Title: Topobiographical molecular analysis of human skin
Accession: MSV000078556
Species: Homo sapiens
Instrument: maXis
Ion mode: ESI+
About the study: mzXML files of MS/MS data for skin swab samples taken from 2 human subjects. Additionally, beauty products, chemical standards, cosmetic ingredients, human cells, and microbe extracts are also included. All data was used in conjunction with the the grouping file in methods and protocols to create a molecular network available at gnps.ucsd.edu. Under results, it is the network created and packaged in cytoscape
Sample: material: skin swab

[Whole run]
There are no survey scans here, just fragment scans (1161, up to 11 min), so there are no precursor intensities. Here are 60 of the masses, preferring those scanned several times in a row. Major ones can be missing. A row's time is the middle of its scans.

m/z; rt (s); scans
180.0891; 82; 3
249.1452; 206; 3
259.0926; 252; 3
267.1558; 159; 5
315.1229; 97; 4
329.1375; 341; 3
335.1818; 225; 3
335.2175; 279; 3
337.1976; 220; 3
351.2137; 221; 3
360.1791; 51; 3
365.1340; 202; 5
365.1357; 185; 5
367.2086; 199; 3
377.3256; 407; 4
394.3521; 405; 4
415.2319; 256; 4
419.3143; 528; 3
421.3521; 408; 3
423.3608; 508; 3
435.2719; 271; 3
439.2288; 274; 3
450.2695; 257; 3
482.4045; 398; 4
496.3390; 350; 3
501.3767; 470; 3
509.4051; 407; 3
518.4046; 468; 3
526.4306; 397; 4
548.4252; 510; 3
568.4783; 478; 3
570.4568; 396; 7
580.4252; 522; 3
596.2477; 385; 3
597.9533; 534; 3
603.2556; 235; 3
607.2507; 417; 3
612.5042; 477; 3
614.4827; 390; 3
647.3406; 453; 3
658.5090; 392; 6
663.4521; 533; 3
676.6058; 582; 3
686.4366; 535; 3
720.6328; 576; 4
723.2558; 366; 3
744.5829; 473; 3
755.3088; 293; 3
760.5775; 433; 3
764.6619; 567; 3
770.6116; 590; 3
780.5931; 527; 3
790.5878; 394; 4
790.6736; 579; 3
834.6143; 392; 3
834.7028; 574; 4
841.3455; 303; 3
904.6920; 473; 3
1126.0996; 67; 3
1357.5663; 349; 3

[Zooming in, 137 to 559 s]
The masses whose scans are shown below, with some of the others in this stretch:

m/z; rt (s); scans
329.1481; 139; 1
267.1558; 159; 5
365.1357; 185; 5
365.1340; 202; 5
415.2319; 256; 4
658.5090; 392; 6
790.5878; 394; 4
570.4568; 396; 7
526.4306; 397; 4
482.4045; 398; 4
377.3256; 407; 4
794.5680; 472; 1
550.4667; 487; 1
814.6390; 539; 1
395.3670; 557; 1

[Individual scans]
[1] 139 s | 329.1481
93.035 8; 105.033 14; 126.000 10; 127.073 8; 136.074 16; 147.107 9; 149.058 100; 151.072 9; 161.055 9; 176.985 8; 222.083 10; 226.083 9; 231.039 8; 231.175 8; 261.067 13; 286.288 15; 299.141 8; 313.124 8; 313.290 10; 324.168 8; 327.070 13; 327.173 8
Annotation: C18H21N2O4+; most likely C18H20N2O4 as [M+H]+. No structure assigned. A better scan would help confirm this. Confidence 0.74.
Peak formulas, by exact mass:
- 105.033 C7H5O+
- 127.073 C7H11O2+
- 136.074 C8H10NO+ (C10H11NO3 lost)
- 149.058 C9H9O2+ (C9H12N2O2 lost)
- 151.072 C4H11N2O4+ (C14H10 lost)
- 161.055 C5H9N2O4+ (C13H12 lost)
- 226.083 C14H12NO2+ (C4H9NO2 lost)
- 231.039 C11H7N2O4+ (C7H14 lost)
Possible structures for C18H20N2O4 [M+H]+ (probability):
- Tyr-Phe, NC(Cc1ccc(O)cc1)C(=O)NC(Cc1ccccc1)C(=O)O: 0.14
- something else: 0.86

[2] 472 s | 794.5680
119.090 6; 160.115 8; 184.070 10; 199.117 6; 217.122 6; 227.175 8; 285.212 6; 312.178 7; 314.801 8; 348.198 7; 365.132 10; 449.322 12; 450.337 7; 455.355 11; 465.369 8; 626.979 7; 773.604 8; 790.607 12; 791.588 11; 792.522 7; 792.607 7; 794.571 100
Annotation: Tentative composition C45H81NO8P+. Confidence 0.58.
Peak formulas, by exact mass:
- 184.070 C5H15NO4P+
- 217.122 C14H17O2+
- 227.175 C17H23+
- 312.178 C16H26NO5+
- 449.322 C27H45O5+
- 794.571 C45H81NO8P+ (precursor)

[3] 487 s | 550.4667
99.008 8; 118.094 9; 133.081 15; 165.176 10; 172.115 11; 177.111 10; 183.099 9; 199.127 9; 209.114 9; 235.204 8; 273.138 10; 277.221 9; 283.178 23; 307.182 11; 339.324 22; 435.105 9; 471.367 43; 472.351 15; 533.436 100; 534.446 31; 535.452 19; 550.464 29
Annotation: Tentative composition C30H64NO7+. A better scan would help confirm this.

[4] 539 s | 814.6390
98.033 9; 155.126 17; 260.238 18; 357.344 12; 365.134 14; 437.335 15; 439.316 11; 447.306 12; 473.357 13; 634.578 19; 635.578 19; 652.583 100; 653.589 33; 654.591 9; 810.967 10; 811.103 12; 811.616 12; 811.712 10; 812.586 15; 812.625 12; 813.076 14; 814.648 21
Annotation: Tentatively the lipid HexCer 40:2;O4 (C46H87NO10, [M+H]+). Confidence 0.58.
Peak formulas, by exact mass:
- 260.238 C18H30N+
- 437.335 C30H45O2+
- 439.316 C29H43O3+
- 634.578 C40H76NO4+ (C6H12O6 lost)
- 652.583 C40H78NO5+ (C6H10O5 lost)

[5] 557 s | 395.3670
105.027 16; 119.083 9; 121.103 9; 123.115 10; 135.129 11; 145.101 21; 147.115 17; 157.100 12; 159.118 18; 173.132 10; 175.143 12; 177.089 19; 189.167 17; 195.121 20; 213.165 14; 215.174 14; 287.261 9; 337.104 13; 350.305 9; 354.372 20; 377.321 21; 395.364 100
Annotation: Tentative composition C29H47+.

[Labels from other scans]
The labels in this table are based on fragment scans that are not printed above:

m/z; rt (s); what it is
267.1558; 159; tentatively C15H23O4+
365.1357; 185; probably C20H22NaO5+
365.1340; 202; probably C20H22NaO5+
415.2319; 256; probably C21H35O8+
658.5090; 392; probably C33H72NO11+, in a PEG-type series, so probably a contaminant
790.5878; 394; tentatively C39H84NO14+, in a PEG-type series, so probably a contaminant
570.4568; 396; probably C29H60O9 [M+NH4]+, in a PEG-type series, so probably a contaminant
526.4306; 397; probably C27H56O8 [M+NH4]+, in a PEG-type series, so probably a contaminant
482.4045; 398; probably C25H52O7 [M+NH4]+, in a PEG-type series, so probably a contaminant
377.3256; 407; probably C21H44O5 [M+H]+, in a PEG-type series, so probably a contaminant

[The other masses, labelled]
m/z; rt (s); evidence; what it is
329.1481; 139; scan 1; probably C18H20N2O4 [M+H]+
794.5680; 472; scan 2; tentatively C45H81NO8P+
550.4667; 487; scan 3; tentatively C30H64NO7+
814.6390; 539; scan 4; tentatively HexCer 40:2;O4, C46H87NO10 [M+H]+
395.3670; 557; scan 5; tentatively C29H47+